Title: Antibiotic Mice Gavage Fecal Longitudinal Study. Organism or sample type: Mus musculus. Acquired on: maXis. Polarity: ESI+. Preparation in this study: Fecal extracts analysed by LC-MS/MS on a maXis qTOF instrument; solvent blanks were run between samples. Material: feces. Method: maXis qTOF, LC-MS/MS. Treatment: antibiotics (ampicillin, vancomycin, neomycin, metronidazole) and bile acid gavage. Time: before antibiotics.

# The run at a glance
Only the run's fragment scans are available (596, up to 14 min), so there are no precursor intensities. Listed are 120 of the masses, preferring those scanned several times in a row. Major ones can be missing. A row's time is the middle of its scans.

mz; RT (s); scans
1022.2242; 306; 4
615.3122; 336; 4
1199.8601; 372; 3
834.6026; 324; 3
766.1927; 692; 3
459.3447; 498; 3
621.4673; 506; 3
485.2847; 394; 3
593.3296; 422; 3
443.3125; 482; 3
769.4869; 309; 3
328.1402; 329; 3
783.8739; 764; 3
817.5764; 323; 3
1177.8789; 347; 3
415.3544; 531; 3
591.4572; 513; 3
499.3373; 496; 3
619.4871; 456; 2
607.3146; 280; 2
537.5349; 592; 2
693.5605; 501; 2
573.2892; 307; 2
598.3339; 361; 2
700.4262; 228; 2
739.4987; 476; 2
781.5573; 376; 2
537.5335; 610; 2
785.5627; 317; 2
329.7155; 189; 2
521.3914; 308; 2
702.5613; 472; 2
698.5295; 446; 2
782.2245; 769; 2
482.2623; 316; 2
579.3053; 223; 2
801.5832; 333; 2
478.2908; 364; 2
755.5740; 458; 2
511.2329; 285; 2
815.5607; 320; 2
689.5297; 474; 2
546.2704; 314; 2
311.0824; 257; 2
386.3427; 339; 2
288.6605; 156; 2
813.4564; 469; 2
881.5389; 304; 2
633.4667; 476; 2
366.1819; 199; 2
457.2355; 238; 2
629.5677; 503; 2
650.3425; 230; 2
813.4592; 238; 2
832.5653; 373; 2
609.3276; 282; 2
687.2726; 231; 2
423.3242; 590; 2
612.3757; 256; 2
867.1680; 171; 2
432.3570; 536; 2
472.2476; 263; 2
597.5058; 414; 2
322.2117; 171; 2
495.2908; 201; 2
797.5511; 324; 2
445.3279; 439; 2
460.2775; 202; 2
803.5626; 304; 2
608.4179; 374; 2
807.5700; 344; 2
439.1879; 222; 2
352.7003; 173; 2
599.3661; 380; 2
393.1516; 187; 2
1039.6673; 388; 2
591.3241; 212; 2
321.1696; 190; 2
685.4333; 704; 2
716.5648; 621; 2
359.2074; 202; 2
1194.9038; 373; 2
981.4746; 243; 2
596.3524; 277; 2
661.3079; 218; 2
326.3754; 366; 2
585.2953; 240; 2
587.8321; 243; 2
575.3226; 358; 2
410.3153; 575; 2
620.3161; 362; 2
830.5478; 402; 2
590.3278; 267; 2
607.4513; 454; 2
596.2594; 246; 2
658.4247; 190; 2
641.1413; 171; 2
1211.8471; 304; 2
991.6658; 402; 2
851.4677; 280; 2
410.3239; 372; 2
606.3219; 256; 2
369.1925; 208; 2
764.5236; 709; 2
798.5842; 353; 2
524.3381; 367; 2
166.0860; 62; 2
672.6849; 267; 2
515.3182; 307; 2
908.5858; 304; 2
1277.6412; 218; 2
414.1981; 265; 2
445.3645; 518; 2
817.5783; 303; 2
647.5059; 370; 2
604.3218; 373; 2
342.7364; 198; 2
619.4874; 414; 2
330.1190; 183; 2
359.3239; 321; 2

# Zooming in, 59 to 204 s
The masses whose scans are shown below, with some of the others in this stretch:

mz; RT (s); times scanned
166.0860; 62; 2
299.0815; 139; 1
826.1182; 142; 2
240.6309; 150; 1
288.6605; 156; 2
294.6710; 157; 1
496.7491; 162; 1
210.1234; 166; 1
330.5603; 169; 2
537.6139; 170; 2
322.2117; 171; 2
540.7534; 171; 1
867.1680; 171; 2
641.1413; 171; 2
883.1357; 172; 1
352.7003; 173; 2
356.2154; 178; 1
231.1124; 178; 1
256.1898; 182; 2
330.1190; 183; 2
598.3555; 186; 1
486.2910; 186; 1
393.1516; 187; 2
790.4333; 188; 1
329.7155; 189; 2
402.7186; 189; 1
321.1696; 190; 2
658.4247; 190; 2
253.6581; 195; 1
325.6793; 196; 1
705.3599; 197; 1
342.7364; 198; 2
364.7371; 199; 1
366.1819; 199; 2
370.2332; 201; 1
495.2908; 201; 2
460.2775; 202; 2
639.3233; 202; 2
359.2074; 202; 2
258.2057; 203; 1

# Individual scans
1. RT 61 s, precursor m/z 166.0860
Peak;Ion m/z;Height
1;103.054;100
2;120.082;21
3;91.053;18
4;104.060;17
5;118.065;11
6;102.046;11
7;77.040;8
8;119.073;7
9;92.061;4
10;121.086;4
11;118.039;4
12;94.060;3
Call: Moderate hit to Phenylalanine, c1cccc(CC(N)C(=O)O)c1; C9H11NO2 as [M+H]+. The formula is firmer than the structure. Belongs to Organic acids and derivatives > Carboxylic acids and derivatives.
Peak formulas, by exact mass:
- 77.040 C6H5+ loss of C3H7NO2
- 91.053 C7H7+ loss of C2H5NO2
- 103.054 C8H7+ loss of CH5NO2
- 118.065 C8H8N+ loss of CH4O2
- 120.082 C8H10N+ loss of CH2O2

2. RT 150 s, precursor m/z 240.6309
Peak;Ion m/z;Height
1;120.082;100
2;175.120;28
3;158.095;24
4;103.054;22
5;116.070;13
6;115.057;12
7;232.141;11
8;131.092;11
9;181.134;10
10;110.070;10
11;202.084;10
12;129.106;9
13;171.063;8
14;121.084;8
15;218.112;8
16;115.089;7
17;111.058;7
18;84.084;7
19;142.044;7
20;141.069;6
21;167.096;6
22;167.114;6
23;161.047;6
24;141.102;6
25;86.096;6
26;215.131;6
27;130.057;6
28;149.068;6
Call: Formula: undetermined. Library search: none.

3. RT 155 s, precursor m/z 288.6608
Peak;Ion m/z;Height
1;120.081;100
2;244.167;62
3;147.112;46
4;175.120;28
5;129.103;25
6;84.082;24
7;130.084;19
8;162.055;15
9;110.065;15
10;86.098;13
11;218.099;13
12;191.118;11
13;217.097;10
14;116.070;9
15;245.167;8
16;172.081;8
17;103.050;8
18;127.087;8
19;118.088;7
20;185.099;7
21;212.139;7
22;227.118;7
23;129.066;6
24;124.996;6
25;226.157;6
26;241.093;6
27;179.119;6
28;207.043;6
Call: Small ions: 84.082 C5H10N+. Commonly read as 84.082 (lysine or pipecolate immonium), though other structures fit. Formula: undetermined. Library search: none.

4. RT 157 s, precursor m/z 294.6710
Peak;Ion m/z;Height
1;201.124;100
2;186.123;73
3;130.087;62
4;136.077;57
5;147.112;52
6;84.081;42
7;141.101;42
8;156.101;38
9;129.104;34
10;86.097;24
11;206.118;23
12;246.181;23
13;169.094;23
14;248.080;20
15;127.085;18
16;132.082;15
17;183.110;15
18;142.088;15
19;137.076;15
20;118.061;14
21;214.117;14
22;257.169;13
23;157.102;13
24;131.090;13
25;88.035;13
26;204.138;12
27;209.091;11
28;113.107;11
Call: Small ions: 86.097 C5H12N+, 84.081 C5H10N+. Commonly read as 86.097 (leucine or isoleucine immonium), 84.081 (lysine or pipecolate immonium), though other structures fit. Formula: undetermined. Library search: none.

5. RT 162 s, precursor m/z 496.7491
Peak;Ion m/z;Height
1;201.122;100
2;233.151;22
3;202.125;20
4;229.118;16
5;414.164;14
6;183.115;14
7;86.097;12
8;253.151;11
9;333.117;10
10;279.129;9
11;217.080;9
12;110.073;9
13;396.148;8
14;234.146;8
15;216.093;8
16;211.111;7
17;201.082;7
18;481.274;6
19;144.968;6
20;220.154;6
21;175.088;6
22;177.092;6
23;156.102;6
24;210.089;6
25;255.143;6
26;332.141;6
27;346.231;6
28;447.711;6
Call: Small ions: 86.097 C5H12N+. Formula: undetermined. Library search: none.

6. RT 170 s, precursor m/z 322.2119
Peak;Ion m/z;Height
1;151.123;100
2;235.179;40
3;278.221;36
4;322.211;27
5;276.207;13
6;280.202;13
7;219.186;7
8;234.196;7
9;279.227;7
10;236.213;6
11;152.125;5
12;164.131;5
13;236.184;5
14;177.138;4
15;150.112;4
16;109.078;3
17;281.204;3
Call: Mass differences fit C2H2O to 280.202, CH2O2 to 276.207. Formula candidates: C17H28N3O3+ 0.64. If right, neutral C17H27N3O3, [M+H]+. If C17H28N3O3+: fragment formulas: 280.202 C15H26N3O2+, 278.221 C16H28N3O+, 276.207 C16H26N3O+, 236.213 C14H26N3+, 235.179 C14H23N2O+, 234.196 C14H24N3+, 219.186 C14H23N2+, 151.123 C9H15N2+. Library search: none.

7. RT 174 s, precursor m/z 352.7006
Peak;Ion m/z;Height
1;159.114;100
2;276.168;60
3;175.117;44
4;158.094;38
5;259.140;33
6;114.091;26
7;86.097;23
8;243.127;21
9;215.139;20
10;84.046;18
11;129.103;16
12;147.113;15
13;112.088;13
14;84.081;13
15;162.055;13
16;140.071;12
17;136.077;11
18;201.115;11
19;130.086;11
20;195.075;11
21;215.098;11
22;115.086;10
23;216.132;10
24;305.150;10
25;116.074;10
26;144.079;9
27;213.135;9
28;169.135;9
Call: Small ions: 129.103 C6H13N2O+, 115.086 C5H11N2O+, 86.097 C5H12N+, 84.081 C5H10N+. Commonly read as 86.097 (leucine or isoleucine immonium), though other structures fit. Formula: undetermined. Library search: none.

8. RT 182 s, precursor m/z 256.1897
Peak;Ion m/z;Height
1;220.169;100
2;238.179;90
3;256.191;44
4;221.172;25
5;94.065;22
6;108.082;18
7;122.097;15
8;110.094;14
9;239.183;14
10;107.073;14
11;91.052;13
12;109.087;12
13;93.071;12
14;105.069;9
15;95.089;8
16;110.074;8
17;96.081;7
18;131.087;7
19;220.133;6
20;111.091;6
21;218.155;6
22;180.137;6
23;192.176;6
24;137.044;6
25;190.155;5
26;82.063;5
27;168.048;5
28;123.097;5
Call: Ion C14H26NO3+, likely [M+H]+ of C14H25NO3; structure open.
Peak formulas, by exact mass:
- 93.071 C7H9+
- 94.065 C6H8N+
- 96.081 C6H10N+
- 105.069 C8H9+
- 108.082 C7H10N+
- 122.097 C8H12N+
- 131.087 C10H11+
- 180.137 C11H18NO+ loss of C3H8O2
- 192.176 C13H22N+ loss of CH2O2 + H2O
- 220.169 C14H22NO+ loss of 2 H2O
- 238.179 C14H24NO2+ loss of H2O
- 256.191 precursor

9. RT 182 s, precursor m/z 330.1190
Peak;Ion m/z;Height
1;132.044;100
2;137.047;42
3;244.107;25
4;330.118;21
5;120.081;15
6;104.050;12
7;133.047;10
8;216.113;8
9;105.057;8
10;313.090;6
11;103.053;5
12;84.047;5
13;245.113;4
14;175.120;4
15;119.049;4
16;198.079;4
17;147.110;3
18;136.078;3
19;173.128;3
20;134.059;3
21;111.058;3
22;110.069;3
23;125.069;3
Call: Composition C15H16N5O4+; not identified further.
Peak formulas, by exact mass:
- 103.053 C8H7+
- 104.050 C7H6N+
- 120.081 C8H10N+
- 132.044 C8H6NO+
- 216.113 C12H14N3O+
- 244.107 C13H14N3O2+ loss of C2H2N2O2
- 313.090 C15H13N4O4+ loss of NH3
- 330.118 precursor

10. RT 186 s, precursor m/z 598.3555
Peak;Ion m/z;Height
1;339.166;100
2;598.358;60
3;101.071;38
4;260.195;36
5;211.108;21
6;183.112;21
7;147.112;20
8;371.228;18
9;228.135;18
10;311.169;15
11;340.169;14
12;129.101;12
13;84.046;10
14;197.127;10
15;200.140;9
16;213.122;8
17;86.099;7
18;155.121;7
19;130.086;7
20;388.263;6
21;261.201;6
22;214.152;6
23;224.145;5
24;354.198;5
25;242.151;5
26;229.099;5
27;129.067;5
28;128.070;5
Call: Ion C27H48N7O8+, likely [M+H]+ of C27H47N7O8; structure open. Likely class: Polypeptides.
Peak formulas, by exact mass:
- 101.071 C4H9N2O+
- 128.070 C6H10NO2+
- 129.067 C5H9N2O2+
- 130.086 C6H12NO2+
- 147.112 C6H15N2O2+
- 183.112 C9H15N2O2+
- 200.140 C9H18N3O2+
- 211.108 C10H15N2O3+
- 213.122 C10H17N2O3+
- 228.135 C10H18N3O3+
- 242.151 C11H20N3O3+
- 260.195 C12H26N3O3+
- 339.166 C15H23N4O5+
- 354.198 C12H28N5O7+
- 598.358 precursor
Ranked candidates for C27H47N7O8 [M+H]+:
- CC(C)CC(NC(=O)C(CCC(N)=O)NC(=O)C(NC(=O)C1CCC(=O)N1)C(C)C)C(=O)NC(CCCCN)C(=O)O (in silico) (8%)
- CCC(C)C(NC(=O)C(CCC(N)=O)NC(=O)C(NC(=O)C1CCC(=O)N1)C(C)C)C(=O)NC(CCCCN)C(=O)O (in silico) (5%)
- other (87%)

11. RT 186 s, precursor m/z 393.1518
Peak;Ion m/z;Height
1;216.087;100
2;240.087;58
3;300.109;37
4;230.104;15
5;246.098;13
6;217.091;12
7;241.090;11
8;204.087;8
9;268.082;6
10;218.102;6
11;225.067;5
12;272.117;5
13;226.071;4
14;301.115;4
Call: Tentatively COC(=O)NC(C(=O)OC)C(O)Cc1c(C)nc2n(C)c3nc[nH]c3c(=O)n12 (C16H20N6O6, [M+H]+). Likely class: Carboxylic acids and derivatives.
Peak formulas, by exact mass:
- 225.067 C13H9N2O2+
- 272.117 C13H14N5O2+
- 300.109 C14H14N5O3+ loss of C2H7NO3
Ranked candidates for C16H20N6O6 [M+H]+:
- COC(=O)NC(C(=O)OC)C(O)Cc1c(C)nc2n(C)c3nc[nH]c3c(=O)n12 (64%)
- COC(=O)NC(CC(O)c1c(C)nc2n(C)c3nc[nH]c3c(=O)n12)C(=O)OC (in silico) (3%)
- other (33%)

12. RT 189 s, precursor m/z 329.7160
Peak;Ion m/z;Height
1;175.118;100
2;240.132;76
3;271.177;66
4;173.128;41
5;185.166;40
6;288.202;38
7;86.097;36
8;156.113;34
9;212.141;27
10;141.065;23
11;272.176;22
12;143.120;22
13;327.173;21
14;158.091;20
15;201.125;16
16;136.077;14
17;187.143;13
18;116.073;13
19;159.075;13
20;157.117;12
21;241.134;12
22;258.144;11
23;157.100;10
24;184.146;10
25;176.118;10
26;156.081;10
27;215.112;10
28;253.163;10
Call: Small ions: 86.097 C5H12N+. Commonly read as 86.097 (leucine or isoleucine immonium), though other structures fit. Formula: undetermined. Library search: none.

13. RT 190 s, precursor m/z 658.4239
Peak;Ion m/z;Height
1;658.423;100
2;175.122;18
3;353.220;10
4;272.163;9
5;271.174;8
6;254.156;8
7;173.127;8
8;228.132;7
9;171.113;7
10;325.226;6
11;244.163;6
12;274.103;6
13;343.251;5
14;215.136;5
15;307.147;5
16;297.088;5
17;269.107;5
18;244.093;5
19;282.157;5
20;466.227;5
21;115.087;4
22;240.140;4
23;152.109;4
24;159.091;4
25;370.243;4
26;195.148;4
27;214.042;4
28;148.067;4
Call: Small ions: 152.109 C9H14NO+, 115.087 C5H11N2O+. Formula: undetermined. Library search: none.

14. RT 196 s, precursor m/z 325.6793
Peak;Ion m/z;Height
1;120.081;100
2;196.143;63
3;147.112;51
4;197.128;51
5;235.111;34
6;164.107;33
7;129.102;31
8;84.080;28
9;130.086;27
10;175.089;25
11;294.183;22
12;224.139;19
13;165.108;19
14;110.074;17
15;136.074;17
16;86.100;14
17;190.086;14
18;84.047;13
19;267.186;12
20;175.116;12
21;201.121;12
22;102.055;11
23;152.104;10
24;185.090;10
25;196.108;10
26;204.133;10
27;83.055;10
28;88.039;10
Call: Small ions: 120.081 C8H10N+, 102.055 C4H8NO2+, 88.039 C3H6NO2+, 84.080 C5H10N+. Commonly read as 120.081 (phenylalanine immonium), 84.080 (lysine or pipecolate immonium), though other structures fit. Formula: undetermined. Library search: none.

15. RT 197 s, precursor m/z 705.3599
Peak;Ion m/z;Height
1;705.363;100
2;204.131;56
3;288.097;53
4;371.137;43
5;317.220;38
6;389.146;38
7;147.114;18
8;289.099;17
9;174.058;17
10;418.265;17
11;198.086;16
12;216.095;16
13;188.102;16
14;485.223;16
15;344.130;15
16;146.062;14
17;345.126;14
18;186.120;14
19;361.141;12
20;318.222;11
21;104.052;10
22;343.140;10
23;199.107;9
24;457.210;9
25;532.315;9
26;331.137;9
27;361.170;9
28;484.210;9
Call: Level 4: C43H49FN4O2S | [M+H]+.
Peak formulas, by exact mass:
- 104.052 C4H10NS+
- 147.114 C6H15N2O2+
- 174.058 C7H12NO2S+
- 216.095 C9H15FN3S+
- 288.097 C15H15FN3S+
- 343.140 C18H20FN4S+
- 371.137 C19H20FN4OS+
- 705.363 precursor

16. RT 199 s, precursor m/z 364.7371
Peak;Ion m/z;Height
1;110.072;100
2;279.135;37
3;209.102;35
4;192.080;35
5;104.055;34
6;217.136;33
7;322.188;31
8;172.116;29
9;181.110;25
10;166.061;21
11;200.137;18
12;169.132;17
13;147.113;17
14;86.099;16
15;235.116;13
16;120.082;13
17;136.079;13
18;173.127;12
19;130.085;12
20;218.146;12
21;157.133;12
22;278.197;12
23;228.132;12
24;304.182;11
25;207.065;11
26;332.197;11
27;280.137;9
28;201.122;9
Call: Formula: undetermined. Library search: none.

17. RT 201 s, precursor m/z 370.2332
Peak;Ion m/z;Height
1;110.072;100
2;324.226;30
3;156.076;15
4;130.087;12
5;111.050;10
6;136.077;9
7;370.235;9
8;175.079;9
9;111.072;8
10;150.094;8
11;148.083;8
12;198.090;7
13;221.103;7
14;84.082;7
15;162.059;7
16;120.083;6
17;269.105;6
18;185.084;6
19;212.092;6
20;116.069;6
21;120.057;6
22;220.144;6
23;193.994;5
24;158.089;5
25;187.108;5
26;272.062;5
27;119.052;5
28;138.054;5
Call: Ion formula probably C18H32N3O5+. A better scan would help confirm this.
Peak formulas, by exact mass:
- 84.082 C5H10N+
- 110.072 C5H8N3+
- 116.069 C5H10NO2+
- 130.087 C6H12NO2+
- 136.077 C8H10NO+
- 138.054 C7H8NO2+
- 156.076 C6H10N3O2+
- 187.108 C8H15N2O3+
- 198.090 C13H12NO+
- 212.092 C10H14NO4+
- 220.144 C12H18N3O+
- 324.226 C17H30N3O3+ loss of CH2O2
- 370.235 precursor

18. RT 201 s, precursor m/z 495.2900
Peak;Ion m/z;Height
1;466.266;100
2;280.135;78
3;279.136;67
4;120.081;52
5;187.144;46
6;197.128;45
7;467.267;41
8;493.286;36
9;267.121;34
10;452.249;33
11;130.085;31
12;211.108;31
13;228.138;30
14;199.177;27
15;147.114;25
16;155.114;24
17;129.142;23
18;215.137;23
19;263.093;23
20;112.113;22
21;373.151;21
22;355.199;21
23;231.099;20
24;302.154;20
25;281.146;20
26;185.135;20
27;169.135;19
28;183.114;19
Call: Ion C28H39N4O4+, likely [M+H]+ of C28H38N4O4; structure open. A better scan would help confirm this.
Peak formulas, by exact mass:
- 112.113 C7H14N+
- 120.081 C8H10N+
- 130.085 C6H12NO2+
- 147.114 C6H15N2O2+
- 183.114 C9H15N2O2+
- 187.144 C9H19N2O2+
- 197.128 C10H17N2O2+
- 211.108 C10H15N2O3+
- 215.137 C10H19N2O3+
- 228.138 C15H18NO+
- 263.093 C15H11N4O+
- 280.135 C18H18NO2+
- 302.154 C21H20NO+
- 355.199 C21H27N2O3+
- 466.266 C27H36N3O4+ loss of CH3N

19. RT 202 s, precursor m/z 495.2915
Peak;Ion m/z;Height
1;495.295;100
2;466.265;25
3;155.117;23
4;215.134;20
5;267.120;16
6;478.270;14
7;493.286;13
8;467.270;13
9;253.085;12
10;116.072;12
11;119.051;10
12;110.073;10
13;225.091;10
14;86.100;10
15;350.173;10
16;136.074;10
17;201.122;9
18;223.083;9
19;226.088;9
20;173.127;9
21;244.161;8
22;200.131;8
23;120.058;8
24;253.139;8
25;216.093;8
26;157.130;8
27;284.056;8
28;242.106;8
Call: Ion C28H39N4O4+, likely [M+H]+ of C28H38N4O4; structure open. A better scan would help confirm this.
Peak formulas, by exact mass:
- 116.072 C5H10NO2+
- 119.051 C8H7O+
- 155.117 C8H15N2O+
- 173.127 C8H17N2O2+
- 201.122 C9H17N2O3+
- 223.083 C9H11N4O3+
- 225.091 C15H13O2+
- 226.088 C14H12NO2+
- 253.085 C16H13O3+
- 350.173 C22H24NO3+
- 466.265 C27H36N3O4+ loss of CH3N
- 478.270 C28H36N3O4+ loss of NH3
- 495.295 precursor

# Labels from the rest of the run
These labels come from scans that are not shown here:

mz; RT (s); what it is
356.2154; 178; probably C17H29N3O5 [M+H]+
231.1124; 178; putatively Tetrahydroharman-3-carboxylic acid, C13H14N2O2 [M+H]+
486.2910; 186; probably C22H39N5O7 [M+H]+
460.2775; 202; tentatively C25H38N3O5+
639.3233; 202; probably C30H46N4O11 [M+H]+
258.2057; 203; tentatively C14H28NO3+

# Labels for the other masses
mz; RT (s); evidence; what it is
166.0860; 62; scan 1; tentatively Phenylalanine or an isomer, C9H11NO2 [M+H]+
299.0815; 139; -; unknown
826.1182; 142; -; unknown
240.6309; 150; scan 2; unknown
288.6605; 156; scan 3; unknown
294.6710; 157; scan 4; unknown
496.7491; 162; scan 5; unknown
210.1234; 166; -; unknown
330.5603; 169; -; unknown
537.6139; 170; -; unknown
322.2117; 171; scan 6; unknown
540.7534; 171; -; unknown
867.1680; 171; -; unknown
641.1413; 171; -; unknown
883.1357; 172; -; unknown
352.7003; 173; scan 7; unknown
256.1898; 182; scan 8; probably C14H25NO3 [M+H]+
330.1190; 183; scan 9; C15H16N5O4+
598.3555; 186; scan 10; probably C27H47N7O8 [M+H]+
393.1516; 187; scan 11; tentatively COC(=O)NC(C(=O)OC)C(O)Cc1c(C)nc2n(C)c3nc[nH]c3c(=O)n12, C16H20N6O6 [M+H]+
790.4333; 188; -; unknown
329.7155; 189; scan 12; unknown
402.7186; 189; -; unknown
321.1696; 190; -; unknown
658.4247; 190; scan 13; unknown
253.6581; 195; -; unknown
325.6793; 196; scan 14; unknown
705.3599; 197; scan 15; probably C43H49FN4O2S [M+H]+
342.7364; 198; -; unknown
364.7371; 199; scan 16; unknown
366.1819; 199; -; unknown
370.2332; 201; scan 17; tentatively C18H32N3O5+
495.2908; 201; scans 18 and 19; probably C28H38N4O4 [M+H]+
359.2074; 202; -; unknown